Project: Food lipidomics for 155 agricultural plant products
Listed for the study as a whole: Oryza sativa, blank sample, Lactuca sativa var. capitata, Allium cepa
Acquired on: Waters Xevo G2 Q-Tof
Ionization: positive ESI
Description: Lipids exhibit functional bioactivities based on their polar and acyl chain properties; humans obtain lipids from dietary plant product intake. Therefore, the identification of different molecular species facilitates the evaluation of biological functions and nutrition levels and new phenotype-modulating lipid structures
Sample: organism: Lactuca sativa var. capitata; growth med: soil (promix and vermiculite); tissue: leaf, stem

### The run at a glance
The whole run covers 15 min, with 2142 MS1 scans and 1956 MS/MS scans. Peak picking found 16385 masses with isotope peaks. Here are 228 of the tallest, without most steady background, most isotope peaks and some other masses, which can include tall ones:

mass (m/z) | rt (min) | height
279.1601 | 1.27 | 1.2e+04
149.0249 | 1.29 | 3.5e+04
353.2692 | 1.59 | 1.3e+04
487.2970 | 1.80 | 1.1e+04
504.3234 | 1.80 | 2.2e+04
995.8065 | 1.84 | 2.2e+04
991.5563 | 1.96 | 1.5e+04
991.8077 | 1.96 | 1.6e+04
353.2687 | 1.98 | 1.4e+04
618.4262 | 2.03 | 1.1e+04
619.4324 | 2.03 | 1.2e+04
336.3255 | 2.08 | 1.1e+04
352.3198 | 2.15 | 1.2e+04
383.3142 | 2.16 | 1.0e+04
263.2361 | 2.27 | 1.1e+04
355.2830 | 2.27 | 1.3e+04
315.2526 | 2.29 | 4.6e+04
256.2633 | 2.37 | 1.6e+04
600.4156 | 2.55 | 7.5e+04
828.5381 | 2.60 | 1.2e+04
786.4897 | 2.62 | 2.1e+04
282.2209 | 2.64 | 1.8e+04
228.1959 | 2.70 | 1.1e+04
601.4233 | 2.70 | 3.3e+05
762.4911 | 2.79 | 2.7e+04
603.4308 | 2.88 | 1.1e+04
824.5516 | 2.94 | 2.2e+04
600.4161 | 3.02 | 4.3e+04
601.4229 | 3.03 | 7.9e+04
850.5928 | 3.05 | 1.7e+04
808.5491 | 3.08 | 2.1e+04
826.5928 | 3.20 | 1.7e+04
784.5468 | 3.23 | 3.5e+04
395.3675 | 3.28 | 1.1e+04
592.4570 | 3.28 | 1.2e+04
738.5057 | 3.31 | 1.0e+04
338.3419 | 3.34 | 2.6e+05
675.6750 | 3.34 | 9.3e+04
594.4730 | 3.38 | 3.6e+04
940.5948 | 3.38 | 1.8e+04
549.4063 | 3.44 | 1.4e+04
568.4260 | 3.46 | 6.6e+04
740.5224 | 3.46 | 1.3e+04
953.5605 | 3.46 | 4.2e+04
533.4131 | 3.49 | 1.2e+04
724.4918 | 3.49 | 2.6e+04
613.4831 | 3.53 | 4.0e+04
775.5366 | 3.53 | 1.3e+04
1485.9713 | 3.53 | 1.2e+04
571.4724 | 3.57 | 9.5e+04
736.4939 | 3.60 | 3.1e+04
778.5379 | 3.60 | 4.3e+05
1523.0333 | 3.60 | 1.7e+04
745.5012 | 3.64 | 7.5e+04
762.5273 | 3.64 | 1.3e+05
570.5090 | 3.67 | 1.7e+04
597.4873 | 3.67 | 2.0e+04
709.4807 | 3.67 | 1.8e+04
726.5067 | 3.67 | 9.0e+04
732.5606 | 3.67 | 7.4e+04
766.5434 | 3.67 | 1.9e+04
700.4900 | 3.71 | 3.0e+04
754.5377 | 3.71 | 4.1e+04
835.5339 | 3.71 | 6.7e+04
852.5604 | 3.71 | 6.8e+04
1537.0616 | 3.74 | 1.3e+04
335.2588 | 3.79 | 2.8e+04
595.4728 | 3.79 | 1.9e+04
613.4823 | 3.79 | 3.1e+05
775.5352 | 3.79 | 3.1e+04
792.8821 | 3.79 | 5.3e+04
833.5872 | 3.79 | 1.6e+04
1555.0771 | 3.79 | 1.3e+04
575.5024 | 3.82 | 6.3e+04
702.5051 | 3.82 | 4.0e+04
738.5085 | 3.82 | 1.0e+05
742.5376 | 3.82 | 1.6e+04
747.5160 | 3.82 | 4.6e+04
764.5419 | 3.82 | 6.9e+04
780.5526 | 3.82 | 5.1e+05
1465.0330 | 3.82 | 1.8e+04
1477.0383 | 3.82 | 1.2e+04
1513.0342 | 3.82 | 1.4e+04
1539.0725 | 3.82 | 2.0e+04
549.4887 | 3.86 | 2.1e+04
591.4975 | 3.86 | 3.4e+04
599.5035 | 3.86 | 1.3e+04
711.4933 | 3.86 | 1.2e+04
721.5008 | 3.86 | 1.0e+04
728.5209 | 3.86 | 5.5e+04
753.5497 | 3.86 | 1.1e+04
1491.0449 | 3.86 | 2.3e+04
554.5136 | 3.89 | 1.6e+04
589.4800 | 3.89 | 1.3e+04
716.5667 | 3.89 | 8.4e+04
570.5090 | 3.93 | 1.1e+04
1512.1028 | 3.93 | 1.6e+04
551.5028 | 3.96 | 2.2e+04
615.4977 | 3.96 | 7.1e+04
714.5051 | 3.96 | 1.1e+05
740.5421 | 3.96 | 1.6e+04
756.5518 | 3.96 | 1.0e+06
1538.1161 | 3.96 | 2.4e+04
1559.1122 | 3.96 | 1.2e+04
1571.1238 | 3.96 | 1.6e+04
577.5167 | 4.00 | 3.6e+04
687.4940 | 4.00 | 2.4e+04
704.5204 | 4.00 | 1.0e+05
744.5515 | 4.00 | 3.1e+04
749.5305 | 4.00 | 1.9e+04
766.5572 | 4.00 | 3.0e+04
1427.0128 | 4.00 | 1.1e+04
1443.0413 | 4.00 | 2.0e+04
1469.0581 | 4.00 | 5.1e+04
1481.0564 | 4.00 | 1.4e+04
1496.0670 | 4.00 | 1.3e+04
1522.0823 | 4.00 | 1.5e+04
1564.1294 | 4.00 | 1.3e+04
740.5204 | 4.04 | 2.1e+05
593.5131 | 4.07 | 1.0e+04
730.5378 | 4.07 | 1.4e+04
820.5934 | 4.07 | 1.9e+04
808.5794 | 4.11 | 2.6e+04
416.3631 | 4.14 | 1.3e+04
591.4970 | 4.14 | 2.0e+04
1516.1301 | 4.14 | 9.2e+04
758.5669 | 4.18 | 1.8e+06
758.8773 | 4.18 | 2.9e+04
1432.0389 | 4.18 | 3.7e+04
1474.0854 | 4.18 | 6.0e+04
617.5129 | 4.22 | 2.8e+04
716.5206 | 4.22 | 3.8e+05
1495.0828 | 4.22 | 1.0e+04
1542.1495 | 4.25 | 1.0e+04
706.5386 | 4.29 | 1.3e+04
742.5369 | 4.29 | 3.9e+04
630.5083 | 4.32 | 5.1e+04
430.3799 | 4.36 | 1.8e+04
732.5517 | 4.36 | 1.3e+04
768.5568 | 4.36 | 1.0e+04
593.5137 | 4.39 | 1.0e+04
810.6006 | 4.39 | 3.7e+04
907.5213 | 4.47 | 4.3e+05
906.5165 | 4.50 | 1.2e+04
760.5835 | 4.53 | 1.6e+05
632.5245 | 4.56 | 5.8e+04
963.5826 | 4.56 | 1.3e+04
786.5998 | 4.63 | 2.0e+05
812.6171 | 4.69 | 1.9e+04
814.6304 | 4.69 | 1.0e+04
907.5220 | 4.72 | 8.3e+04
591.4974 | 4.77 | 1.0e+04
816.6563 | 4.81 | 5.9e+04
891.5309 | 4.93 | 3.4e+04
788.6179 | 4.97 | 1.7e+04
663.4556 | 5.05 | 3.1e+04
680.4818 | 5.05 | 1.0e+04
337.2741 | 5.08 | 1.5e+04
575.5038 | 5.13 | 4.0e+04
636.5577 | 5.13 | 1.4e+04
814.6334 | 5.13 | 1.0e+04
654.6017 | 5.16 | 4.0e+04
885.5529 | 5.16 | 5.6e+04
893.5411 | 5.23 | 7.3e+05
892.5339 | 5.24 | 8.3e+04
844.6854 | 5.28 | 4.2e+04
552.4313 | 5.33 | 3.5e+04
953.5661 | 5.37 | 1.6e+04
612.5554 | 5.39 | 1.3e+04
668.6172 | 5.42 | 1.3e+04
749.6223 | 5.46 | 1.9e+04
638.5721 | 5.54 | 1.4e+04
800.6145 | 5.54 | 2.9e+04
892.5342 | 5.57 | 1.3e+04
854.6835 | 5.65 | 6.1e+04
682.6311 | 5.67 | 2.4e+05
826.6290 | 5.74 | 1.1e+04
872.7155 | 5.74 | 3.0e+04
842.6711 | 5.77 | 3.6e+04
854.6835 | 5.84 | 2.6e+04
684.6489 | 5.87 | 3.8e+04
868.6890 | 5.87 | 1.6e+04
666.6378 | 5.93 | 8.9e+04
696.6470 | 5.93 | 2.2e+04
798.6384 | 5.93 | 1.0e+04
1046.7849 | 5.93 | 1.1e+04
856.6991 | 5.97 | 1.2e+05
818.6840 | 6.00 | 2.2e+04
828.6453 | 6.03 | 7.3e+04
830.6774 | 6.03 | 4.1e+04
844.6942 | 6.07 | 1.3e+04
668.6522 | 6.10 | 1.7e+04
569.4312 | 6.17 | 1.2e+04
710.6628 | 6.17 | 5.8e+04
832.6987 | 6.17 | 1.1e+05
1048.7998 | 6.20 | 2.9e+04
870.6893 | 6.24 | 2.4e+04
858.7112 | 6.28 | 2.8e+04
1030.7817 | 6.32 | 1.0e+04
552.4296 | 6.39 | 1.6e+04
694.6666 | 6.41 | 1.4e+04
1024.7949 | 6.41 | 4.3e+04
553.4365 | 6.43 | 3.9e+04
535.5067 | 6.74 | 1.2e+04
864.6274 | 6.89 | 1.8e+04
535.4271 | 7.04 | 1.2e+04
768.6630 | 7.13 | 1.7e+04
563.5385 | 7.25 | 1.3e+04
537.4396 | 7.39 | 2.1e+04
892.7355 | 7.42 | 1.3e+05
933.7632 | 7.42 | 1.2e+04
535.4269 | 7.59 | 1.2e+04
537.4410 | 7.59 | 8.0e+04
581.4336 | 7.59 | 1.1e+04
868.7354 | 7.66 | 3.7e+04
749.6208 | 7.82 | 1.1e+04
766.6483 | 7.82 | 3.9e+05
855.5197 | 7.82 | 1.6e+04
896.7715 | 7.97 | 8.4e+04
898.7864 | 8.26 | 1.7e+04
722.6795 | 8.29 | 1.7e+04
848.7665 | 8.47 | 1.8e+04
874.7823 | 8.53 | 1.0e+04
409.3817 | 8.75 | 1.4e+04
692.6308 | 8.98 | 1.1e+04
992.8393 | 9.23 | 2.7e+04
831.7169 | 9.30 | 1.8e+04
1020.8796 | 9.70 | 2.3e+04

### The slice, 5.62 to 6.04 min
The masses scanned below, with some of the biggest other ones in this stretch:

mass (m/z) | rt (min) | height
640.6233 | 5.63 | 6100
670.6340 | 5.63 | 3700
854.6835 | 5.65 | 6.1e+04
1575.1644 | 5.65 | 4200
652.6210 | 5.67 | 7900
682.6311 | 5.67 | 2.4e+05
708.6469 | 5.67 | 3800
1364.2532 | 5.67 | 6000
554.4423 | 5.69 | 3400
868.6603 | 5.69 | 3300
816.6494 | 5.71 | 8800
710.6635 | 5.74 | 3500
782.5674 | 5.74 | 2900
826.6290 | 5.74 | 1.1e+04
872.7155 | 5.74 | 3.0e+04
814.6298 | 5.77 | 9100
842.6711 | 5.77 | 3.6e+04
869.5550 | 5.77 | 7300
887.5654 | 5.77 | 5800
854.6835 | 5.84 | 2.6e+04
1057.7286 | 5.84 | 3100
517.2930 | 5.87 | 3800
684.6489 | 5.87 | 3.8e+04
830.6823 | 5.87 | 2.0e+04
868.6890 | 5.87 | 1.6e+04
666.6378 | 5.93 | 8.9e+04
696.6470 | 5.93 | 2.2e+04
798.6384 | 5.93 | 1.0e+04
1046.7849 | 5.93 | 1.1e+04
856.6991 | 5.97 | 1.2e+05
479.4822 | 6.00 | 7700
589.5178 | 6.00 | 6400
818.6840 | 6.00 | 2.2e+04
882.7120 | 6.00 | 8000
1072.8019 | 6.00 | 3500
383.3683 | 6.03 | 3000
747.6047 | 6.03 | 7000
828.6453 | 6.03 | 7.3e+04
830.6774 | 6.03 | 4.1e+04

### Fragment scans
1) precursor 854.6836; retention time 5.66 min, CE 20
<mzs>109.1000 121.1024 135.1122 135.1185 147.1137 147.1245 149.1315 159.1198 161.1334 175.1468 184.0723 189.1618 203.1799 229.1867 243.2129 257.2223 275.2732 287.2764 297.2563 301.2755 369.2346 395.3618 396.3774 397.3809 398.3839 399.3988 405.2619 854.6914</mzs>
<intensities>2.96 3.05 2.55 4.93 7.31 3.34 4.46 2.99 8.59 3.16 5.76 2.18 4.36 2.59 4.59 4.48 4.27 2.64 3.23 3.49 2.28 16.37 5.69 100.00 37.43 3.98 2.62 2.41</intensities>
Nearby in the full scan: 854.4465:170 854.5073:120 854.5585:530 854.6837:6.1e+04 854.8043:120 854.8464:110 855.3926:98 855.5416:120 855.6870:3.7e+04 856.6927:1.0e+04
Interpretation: Likely formula C53H88O7 ([M+NH4]+, ion C53H92NO7+). Likely class: Steroids and steroid derivatives.
Chance of each structure for C53H88O7 [M+NH4]+: CCCCCC=CCC=CCC=CCCCCC(=O)OCC1OC(OC2CCC3(C)C(=CCC4C3CCC3(C)C(C(C)CCC(CC)C(C)C)CCC43)C2)C(O)C(O)C1O (in silico) (0.15); other (0.85)
Peak formulas, by exact mass: m/z 135.1185 C10H15+; m/z 149.1315 C11H17+; m/z 161.1334 C12H17+; m/z 203.1799 C15H23+; m/z 243.2129 C18H27+; m/z 275.2732 C20H35+; m/z 397.3809 C29H49+; m/z 854.6914 C53H92NO7+ precursor

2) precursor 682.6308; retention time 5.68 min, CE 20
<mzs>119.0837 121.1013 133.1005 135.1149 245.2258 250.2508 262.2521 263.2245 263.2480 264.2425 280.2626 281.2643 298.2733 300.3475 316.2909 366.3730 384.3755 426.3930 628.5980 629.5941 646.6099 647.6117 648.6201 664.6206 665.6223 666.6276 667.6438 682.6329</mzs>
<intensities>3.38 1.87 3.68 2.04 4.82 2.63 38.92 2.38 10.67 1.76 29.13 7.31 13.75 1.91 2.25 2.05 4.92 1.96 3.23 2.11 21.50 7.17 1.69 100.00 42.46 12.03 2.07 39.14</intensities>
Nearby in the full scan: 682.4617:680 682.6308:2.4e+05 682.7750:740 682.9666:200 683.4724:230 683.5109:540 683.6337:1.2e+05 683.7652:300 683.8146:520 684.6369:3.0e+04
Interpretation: Likely formula C42H83NO5 ([M+H]+, ion C42H84NO5+). Likely class: Sphingolipids.
Peak formulas, by exact mass: m/z 245.2258 C18H29+; m/z 262.2521 C18H32N+; m/z 280.2626 C18H34NO+; m/z 298.2733 C18H36NO2+; m/z 646.6099 C42H80NO3+; m/z 664.6206 C42H82NO4+; m/z 682.6329 C42H84NO5+ precursor

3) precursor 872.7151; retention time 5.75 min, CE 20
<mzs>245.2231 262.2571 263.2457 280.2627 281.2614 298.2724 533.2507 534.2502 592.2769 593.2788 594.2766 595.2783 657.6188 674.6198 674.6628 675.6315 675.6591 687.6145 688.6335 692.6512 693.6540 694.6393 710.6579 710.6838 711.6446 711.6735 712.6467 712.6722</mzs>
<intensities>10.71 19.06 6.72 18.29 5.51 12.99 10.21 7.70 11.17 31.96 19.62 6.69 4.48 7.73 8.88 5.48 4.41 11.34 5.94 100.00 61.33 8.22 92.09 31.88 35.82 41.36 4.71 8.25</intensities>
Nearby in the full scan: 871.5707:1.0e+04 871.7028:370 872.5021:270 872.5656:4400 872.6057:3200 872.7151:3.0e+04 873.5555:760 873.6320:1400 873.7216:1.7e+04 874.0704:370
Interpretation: Likely formula C50H97NO10 ([M+H]+, ion C50H98NO10+). Likely class: Sphingolipids.
Peak formulas, by exact mass: m/z 280.2627 C18H34NO+; m/z 298.2724 C18H36NO2+; m/z 674.6628 C48H84N+; m/z 675.6315 C44H83O4+; m/z 675.6591 C45H87O3+; m/z 687.6145 C41H83O7+; m/z 692.6512 C44H86NO4+; m/z 693.6540 C48H85O2+; m/z 694.6393 C43H84NO5+; m/z 710.6838 C48H88NO2+; m/z 711.6446 C44H87O6+

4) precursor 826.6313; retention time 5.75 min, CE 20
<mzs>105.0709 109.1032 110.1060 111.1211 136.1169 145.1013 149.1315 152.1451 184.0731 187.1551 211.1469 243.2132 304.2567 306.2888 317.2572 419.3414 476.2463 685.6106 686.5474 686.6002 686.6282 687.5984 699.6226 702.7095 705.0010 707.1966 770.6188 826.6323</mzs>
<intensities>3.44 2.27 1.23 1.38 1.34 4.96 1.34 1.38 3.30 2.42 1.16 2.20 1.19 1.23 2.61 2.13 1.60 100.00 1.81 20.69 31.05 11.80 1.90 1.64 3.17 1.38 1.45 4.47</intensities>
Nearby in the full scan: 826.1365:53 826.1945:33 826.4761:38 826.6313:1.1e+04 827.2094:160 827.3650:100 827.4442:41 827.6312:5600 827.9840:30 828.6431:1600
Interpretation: PE 42:3, C47H88NO8P, [M+H]+; phosphatidylethanolamine by its class-specific fragments. Sum composition; the individual chains are not resolved.
Peak formulas, by exact mass: m/z 145.1013 C11H13+; m/z 685.6106 C45H81O4+; m/z 826.6323 C47H89NO8P+ precursor

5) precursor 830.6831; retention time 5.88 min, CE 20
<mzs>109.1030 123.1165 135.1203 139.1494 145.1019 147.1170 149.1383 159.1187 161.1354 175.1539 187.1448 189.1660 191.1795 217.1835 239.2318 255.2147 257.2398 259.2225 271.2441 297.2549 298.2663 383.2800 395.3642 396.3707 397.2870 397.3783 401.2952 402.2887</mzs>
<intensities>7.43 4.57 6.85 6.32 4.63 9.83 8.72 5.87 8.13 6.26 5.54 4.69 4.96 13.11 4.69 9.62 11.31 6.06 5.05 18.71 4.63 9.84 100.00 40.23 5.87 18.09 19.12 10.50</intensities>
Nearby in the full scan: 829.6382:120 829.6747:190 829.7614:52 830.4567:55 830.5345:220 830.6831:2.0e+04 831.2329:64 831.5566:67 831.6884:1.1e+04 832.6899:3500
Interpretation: Level 3: related to the [M+NH4]+ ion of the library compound, CCCCCCCCCCCCCCCCCC(=O)OCC1OC(OC2CCC3(C)C(=CCC4C3CCC3(C)C(C(C)C=CC(CC)C(C)C)CCC43)C2)C(O)C(O)C1O, with -C2H4 (-28.0313 Da). Likely C51H88O7, observed as [M+NH4]+. The formula is firmer than the structure.
Peak formulas, by exact mass: m/z 109.1030 C8H13+; m/z 123.1165 C9H15+; m/z 139.1494 C10H19+; m/z 145.1019 C11H13+; m/z 147.1170 C11H15+; m/z 159.1187 C12H15+; m/z 189.1660 C14H21+; m/z 271.2441 C20H31+; m/z 297.2549 C22H33+; m/z 383.2800 C22H39O5+; m/z 395.3642 C29H47+; m/z 397.3783 C29H49+; m/z 402.2887 C21H40NO6+

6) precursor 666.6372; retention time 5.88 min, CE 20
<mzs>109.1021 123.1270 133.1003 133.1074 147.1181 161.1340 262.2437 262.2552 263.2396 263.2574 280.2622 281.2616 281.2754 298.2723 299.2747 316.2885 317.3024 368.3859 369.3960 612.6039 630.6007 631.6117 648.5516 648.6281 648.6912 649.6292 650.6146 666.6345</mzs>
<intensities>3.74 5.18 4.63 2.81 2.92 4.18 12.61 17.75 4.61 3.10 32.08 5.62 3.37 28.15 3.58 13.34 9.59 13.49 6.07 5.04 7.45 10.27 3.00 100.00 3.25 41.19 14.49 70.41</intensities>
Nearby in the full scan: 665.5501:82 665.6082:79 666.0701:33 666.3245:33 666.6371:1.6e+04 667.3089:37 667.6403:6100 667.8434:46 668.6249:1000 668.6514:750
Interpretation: Ion formula C42H84NO4+; adduct and structure open. Likely class: Sphingolipids.
Peak formulas, by exact mass: m/z 133.1003 C10H13+; m/z 161.1340 C12H17+; m/z 262.2552 C18H32N+; m/z 263.2396 C18H31O+; m/z 280.2622 C18H34NO+; m/z 298.2723 C18H36NO2+; m/z 317.3024 C19H41O3+; m/z 368.3859 C24H50NO+; m/z 612.6039 C42H78NO+; m/z 648.6281 C42H82NO3+; m/z 650.6146 C41H80NO4+; m/z 666.6345 C42H84NO4+ precursor

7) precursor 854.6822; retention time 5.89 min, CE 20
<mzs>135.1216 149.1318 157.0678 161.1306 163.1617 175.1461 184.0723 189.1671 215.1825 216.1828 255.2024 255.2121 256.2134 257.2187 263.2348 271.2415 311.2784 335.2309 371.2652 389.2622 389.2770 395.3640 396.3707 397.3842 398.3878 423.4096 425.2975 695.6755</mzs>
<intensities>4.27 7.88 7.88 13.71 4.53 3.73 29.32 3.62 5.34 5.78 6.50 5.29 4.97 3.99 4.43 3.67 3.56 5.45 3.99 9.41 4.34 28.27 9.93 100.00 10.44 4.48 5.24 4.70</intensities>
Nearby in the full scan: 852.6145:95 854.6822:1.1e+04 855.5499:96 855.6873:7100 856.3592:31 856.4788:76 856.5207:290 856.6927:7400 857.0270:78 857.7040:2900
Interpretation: Likely formula C53H88O7 ([M+NH4]+, ion C53H92NO7+). Likely class: Steroids and steroid derivatives.
Chance of each structure for C53H88O7 [M+NH4]+: CCC=CCC=CCC=CCCCCCCCC(=O)OCC1OC(OC2CCC3(C)C(=CCC4C3CCC3(C)C(C(C)CCC(CC)C(C)C)CCC43)C2)C(O)C(O)C1O (0.06); CC=C(CCC(C)C1CCC2C3CC=C4CC(OC5OC(COC(=O)CCCCCCCC=CCC=CCCCCC)C(O)C(O)C5O)CCC4(C)C3CCC12C)C(C)C (0.04); CCCCCCC=CCC=CCCCCCCCC(=O)OCC1OC(OC2CCC3(C)C(=CCC4C3CCC3(C)C(C(C)C=CC(C)C(C)C)CCC43)C2)C(O)C(O)C1O (0.03); other (0.87)
Peak formulas, by exact mass: m/z 149.1318 C11H17+; m/z 161.1306 C12H17+; m/z 255.2121 C19H27+; m/z 263.2348 C18H31O+; m/z 395.3640 C29H47+; m/z 397.3842 C29H49+; m/z 695.6755 C48H87O2+

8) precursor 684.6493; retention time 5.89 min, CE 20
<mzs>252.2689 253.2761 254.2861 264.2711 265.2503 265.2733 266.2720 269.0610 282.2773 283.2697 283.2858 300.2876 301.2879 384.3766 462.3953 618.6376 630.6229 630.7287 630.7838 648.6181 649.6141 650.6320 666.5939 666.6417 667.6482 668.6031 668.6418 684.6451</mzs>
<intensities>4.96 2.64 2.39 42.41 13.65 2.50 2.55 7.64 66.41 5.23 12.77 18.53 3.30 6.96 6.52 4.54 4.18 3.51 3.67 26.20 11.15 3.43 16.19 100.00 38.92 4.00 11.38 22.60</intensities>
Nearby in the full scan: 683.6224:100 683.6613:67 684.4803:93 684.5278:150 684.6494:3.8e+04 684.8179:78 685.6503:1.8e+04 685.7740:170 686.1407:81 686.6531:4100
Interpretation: Ion formula C42H86NO5+; adduct and structure open.
Peak formulas, by exact mass: m/z 252.2689 C17H34N+; m/z 264.2711 C18H34N+; m/z 265.2503 C18H33O+; m/z 282.2773 C18H36NO+; m/z 300.2876 C18H38NO2+; m/z 630.6229 C42H80NO2+; m/z 649.6141 C42H81O4+; m/z 666.6417 C42H84NO4+; m/z 684.6451 C42H86NO5+ precursor

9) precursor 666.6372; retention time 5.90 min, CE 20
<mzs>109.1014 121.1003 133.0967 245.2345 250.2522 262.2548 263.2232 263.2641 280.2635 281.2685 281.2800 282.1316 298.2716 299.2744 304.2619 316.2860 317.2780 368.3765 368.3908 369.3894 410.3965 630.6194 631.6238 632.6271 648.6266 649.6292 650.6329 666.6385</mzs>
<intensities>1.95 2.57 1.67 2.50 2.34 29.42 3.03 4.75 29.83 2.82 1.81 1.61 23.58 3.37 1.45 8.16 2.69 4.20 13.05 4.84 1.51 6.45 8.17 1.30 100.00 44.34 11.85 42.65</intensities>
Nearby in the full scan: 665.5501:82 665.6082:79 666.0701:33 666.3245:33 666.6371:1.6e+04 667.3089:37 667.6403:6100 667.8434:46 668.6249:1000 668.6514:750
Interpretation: Ion formula C42H84NO4+; adduct and structure open. Likely class: Sphingolipids.
Peak formulas, by exact mass: m/z 262.2548 C18H32N+; m/z 280.2635 C18H34NO+; m/z 298.2716 C18H36NO2+; m/z 316.2860 C18H38NO3+; m/z 368.3908 C24H50NO+; m/z 630.6194 C42H80NO2+; m/z 648.6266 C42H82NO3+; m/z 666.6385 C42H84NO4+ precursor

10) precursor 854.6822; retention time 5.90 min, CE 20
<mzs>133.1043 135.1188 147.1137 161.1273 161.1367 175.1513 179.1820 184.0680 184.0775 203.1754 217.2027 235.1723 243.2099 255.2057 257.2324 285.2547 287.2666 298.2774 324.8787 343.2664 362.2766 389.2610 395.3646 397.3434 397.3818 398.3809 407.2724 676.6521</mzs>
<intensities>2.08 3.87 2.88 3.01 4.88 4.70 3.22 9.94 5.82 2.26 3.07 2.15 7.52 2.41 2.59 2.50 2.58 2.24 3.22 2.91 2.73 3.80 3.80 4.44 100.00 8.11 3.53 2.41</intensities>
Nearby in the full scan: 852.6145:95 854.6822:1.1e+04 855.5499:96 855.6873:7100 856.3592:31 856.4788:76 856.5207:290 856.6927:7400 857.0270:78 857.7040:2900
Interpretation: Level 3: C53H88O7 | [M+NH4]+ | *OCC1OC(OC2CCC3(C)C(=CCC4C3CCC3(C)C(C(C)CCC(CC)C(C)C)CCC43)C2)C(O)C(O)C1O with * = one 18:3 acyl chain or isomer.
Peak formulas, by exact mass: m/z 135.1188 C10H15+; m/z 243.2099 C18H27+; m/z 285.2547 C21H33+; m/z 395.3646 C29H47+; m/z 397.3818 C29H49+; m/z 398.3809 C28H48N+

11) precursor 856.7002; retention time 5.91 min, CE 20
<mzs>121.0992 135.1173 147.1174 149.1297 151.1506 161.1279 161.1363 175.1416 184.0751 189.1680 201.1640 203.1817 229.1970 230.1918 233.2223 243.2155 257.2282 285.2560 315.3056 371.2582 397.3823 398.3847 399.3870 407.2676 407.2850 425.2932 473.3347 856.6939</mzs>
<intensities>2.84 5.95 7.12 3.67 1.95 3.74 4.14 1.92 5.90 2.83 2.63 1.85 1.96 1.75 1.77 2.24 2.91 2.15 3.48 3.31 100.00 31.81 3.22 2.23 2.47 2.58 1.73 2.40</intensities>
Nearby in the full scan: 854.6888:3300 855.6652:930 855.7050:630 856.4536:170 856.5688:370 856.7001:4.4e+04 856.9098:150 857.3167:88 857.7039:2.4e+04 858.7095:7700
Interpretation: CCCCCC=CCC=CCCCCCCCC(=O)OCC1OC(OC2CCC3(C)C(=CCC4C3CCC3(C)C(C(C)CCC(CC)C(C)C)CCC43)C2)C(O)C(O)C1O or a close isomer (C53H90O7, [M+NH4]+). Likely class: Steroids and steroid derivatives.
Chance of each structure for C53H90O7 [M+NH4]+: CCCCCC=CCC=CCCCCCCCC(=O)OCC1OC(OC2CCC3(C)C(=CCC4C3CCC3(C)C(C(C)CCC(CC)C(C)C)CCC43)C2)C(O)C(O)C1O (0.28); CCCCCCC=CCC=CCCCCCCCC(=O)OCC1OC(OC2CCC3(C)C(=CCC4C3CCC3(C)C(C(C)CCC(C)C(C)C)CCC43)C2)C(O)C(O)C1O (0.04); other (0.68)
Peak formulas, by exact mass: m/z 135.1173 C10H15+; m/z 147.1174 C11H15+; m/z 184.0751 C12H10NO+; m/z 397.3823 C29H49+; m/z 856.6939 C53H94NO7+ precursor

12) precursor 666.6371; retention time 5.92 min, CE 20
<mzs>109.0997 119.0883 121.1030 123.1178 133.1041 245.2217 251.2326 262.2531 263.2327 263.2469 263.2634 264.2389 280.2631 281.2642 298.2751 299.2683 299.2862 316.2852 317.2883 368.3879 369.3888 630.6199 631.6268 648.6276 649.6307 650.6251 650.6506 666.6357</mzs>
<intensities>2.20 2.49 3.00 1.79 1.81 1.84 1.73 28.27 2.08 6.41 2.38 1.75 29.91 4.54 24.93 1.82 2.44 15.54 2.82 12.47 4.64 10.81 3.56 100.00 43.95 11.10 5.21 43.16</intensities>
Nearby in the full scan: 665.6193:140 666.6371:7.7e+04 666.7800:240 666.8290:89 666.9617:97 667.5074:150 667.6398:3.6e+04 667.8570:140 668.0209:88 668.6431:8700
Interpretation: Ion formula C42H84NO4+; adduct and structure open. Likely class: Sphingolipids.
Peak formulas, by exact mass: m/z 262.2531 C18H32N+; m/z 280.2631 C18H34NO+; m/z 298.2751 C18H36NO2+; m/z 316.2852 C18H38NO3+; m/z 368.3879 C24H50NO+; m/z 630.6199 C42H80NO2+; m/z 648.6276 C42H82NO3+; m/z 666.6357 C42H84NO4+ precursor

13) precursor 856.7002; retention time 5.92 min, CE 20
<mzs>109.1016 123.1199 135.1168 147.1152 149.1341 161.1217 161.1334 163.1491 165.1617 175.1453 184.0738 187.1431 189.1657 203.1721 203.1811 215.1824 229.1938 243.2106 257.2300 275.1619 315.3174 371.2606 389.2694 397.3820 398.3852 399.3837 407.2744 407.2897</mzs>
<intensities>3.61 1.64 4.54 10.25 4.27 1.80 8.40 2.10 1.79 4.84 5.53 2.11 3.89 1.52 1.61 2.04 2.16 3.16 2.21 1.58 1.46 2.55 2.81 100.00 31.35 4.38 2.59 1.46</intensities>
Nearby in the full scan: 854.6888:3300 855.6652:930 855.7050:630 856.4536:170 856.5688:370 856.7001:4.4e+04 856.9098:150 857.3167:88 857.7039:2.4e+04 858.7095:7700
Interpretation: *OCC1OC(OC2CCC3(C)C(=CCC4C3CCC3(C)C(C(C)CCC(CC)C(C)C)CCC43)C2)C(O)C(O)C1O with * = one 18:2 acyl chain, C53H90O7, [M+NH4]+ (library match).
Peak formulas, by exact mass: m/z 109.1016 C8H13+; m/z 135.1168 C10H15+; m/z 147.1152 C11H15+; m/z 149.1341 C11H17+; m/z 161.1334 C12H17+; m/z 189.1657 C14H21+; m/z 203.1811 C15H23+; m/z 229.1938 C17H25+; m/z 243.2106 C18H27+; m/z 389.2694 C24H37O4+; m/z 397.3820 C29H49+

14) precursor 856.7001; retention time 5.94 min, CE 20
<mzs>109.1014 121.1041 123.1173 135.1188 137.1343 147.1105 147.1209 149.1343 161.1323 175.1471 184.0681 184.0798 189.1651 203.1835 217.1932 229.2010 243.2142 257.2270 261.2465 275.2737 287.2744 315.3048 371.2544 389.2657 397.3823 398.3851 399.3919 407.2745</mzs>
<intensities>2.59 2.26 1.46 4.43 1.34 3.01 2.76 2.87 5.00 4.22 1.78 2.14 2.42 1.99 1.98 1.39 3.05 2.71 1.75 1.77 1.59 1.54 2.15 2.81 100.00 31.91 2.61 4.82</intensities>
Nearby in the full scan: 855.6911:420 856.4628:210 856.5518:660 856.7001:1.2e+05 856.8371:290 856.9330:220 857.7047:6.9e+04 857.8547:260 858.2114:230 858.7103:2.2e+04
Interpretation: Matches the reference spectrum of *OCC1OC(OC2CCC3(C)C(=CCC4C3CCC3(C)C(C(C)CCC(CC)C(C)C)CCC43)C2)C(O)C(O)C1O with * = one 18:2 acyl chain: C53H90O7, ion [M+NH4]+. The chain is known only by its carbons and double bonds.
Peak formulas, by exact mass: m/z 109.1014 C8H13+; m/z 123.1173 C9H15+; m/z 135.1188 C10H15+; m/z 137.1343 C10H17+; m/z 149.1343 C11H17+; m/z 161.1323 C12H17+; m/z 175.1471 C13H19+; m/z 189.1651 C14H21+; m/z 275.2737 C20H35+; m/z 371.2544 C24H35O3+; m/z 389.2657 C24H37O4+; m/z 397.3823 C29H49+

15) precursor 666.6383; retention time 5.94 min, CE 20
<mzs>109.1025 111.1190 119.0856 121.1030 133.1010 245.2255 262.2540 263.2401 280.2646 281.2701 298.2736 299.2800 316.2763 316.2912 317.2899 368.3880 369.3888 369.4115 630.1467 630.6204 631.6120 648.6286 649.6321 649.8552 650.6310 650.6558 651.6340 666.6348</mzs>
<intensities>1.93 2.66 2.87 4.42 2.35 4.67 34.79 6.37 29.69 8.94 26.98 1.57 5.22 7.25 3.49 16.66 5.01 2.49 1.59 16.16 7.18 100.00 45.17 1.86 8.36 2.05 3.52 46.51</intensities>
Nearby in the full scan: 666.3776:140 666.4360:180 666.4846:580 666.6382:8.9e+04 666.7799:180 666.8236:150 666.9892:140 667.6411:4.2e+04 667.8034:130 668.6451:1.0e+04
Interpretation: Ion formula C42H84NO4+; adduct and structure open. Likely class: Sphingolipids.
Peak formulas, by exact mass: m/z 245.2255 C18H29+; m/z 262.2540 C18H32N+; m/z 263.2401 C18H31O+; m/z 280.2646 C18H34NO+; m/z 298.2736 C18H36NO2+; m/z 368.3880 C24H50NO+; m/z 630.6204 C42H80NO2+; m/z 648.6286 C42H82NO3+; m/z 666.6348 C42H84NO4+ precursor

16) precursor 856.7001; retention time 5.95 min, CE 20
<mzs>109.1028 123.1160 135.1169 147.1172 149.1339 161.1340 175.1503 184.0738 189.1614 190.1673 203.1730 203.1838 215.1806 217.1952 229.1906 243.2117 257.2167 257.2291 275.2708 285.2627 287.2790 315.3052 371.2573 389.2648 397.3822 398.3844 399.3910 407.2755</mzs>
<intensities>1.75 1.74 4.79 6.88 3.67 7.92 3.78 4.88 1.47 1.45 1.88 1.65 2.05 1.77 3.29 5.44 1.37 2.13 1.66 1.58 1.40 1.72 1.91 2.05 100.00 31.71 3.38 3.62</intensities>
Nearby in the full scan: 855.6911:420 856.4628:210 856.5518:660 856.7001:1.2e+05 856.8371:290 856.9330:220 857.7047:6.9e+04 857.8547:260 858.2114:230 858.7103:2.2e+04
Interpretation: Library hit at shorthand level: *OCC1OC(OC2CCC3(C)C(=CCC4C3CCC3(C)C(C(C)CCC(CC)C(C)C)CCC43)C2)C(O)C(O)C1O with * = one 18:2 acyl chain | C53H90O7 | [M+NH4]+.
Peak formulas, by exact mass: m/z 109.1028 C8H13+; m/z 123.1160 C9H15+; m/z 135.1169 C10H15+; m/z 147.1172 C11H15+; m/z 149.1339 C11H17+; m/z 161.1340 C12H17+; m/z 243.2117 C18H27+; m/z 257.2291 C19H29+; m/z 275.2708 C20H35+; m/z 371.2573 C24H35O3+; m/z 389.2648 C24H37O4+; m/z 397.3822 C29H49+

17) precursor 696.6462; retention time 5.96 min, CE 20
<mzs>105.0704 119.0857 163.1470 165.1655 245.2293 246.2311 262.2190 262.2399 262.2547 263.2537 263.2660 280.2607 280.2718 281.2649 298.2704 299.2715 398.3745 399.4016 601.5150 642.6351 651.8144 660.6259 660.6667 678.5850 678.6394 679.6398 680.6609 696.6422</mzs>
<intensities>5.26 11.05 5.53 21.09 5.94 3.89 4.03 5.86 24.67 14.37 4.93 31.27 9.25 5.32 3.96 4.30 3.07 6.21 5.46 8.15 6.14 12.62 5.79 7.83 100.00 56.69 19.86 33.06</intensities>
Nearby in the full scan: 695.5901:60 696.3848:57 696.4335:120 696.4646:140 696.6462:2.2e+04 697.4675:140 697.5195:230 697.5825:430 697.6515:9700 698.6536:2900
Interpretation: Ion formula probably C43H86NO5+. Likely class: Sphingolipids.
Peak formulas, by exact mass: m/z 105.0704 C8H9+; m/z 119.0857 C9H11+; m/z 163.1470 C12H19+; m/z 165.1655 C12H21+; m/z 245.2293 C18H29+; m/z 262.2190 C17H28NO+; m/z 262.2399 C14H32NO3+; m/z 262.2547 C18H32N+; m/z 280.2607 C18H34NO+; m/z 299.2715 C22H35+; m/z 642.6351 C40H84NO4+; m/z 660.6259 C43H82NO3+; m/z 678.6394 C43H84NO4+; m/z 696.6422 C43H86NO5+ precursor

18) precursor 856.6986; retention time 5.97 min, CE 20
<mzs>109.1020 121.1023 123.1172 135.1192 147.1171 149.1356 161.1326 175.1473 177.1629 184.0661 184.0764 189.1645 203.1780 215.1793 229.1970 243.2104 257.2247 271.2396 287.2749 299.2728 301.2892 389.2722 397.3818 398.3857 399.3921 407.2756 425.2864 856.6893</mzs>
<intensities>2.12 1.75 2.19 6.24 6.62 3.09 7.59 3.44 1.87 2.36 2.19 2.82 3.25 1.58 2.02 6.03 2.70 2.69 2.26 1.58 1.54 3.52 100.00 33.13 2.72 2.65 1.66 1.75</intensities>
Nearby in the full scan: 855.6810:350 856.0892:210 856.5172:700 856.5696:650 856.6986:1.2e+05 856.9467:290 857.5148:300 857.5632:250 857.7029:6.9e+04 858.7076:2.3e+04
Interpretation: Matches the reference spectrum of *OCC1OC(OC2CCC3(C)C(=CCC4C3CCC3(C)C(C(C)CCC(CC)C(C)C)CCC43)C2)C(O)C(O)C1O with * = one 18:2 acyl chain: C53H90O7, ion [M+NH4]+.
Peak formulas, by exact mass: m/z 109.1020 C8H13+; m/z 123.1172 C9H15+; m/z 147.1171 C11H15+; m/z 161.1326 C12H17+; m/z 175.1473 C13H19+; m/z 189.1645 C14H21+; m/z 203.1780 C15H23+; m/z 229.1970 C17H25+; m/z 243.2104 C18H27+; m/z 301.2892 C22H37+; m/z 397.3818 C29H49+

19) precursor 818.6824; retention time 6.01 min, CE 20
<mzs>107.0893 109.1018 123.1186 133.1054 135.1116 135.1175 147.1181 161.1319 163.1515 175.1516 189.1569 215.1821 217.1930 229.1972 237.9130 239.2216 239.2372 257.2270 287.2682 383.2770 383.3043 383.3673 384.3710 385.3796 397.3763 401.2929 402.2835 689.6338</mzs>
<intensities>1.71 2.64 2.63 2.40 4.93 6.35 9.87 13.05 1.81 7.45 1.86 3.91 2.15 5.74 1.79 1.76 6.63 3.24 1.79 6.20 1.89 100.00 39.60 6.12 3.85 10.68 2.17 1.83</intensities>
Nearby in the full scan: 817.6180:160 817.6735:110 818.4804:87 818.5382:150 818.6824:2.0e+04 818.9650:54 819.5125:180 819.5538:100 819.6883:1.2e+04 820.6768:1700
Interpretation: [M+NH4]+, C50H88O7, CCCCCCCCCCCCCCCC(=O)OCC1OC(OC2CCC3(C)C(=CCC4C3CCC3(C)C(C(C)CCC(C)C(C)C)CCC43)C2)C(O)C(O)C1O, Glucopyranoside, (3beta,24R)-ergost-5-en-3-yl, 6-hexadecanoate [level 2] Chain, branch and double-bond positions are not determined. (Steroids and steroid derivatives).
Peak formulas, by exact mass: m/z 109.1018 C8H13+; m/z 123.1186 C9H15+; m/z 135.1175 C10H15+; m/z 147.1181 C11H15+; m/z 161.1319 C12H17+; m/z 217.1930 C16H25+; m/z 229.1972 C17H25+; m/z 239.2372 C16H31O+; m/z 257.2270 C19H29+; m/z 383.3673 C28H47+

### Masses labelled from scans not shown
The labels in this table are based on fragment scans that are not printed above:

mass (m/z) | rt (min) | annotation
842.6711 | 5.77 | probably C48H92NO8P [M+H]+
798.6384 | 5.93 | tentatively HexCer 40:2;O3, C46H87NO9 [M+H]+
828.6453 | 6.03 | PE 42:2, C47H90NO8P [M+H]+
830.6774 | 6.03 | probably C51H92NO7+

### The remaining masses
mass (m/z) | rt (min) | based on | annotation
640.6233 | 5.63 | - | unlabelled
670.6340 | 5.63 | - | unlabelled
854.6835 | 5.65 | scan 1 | probably C53H88O7 [M+NH4]+
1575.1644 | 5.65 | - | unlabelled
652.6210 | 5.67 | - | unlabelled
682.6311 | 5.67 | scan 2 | probably C42H83NO5 [M+H]+
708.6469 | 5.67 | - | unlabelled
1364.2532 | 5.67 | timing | probably [2M+H]+ of the molecule that gives 682.6311 (C42H83NO5)
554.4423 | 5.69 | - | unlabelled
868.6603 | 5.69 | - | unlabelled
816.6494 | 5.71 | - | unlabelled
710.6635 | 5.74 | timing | probably an in-source fragment of the molecule that gives 872.7155 (C50H97NO10)
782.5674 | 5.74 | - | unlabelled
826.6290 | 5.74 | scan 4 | PE 42:3, C47H88NO8P [M+H]+
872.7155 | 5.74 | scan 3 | probably C50H97NO10 [M+H]+
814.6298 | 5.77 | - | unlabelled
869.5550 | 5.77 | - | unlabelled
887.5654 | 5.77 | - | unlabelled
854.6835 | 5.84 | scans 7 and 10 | probably C53H88O7 [M+NH4]+
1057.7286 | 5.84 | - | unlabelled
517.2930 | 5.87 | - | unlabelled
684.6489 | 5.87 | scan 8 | C42H86NO5+
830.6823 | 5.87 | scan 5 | probably C51H88O7 [M+NH4]+
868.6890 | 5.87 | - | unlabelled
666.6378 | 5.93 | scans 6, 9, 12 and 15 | C42H84NO4+
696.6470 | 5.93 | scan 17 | tentatively C43H86NO5+
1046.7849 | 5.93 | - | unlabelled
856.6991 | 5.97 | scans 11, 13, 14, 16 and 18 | CCCCCC=CCC=CCCCCCCCC(=O)OCC1OC(OC2CCC3(C)C(=CCC4C3CCC3(C)C(C(C)CCC(CC)C(C)C)CCC43)C2)C(O)C(O)C1O or an isomer, C53H90O7 [M+NH4]+
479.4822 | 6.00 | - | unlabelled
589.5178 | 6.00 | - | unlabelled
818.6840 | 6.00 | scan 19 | putatively Glucopyranoside, (3beta,24R)-ergost-5-en-3-yl, 6-hexadecanoate or an isomer, C50H88O7 [M+NH4]+
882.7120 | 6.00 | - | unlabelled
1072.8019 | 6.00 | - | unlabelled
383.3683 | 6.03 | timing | probably an in-source fragment of the molecule that gives 818.6840 (C50H88O7)
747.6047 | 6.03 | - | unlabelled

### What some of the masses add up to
- At 5.67 min, 2 masses probably come from one molecule, C42H83NO5: 682.6311 [M+H]+ and 1364.2532 [2M+H]+.
- At 5.74 min, 2 masses probably come from one molecule, C50H97NO10: 872.7155 [M+H]+ and 710.6635 fragment.
- At 6.00 min, 2 masses probably come from one molecule, putatively Glucopyranoside, (3beta,24R)-ergost-5-en-3-yl, 6-hexadecanoate or an isomer (C50H88O7): 818.6840 [M+NH4]+ and 383.3683 fragment.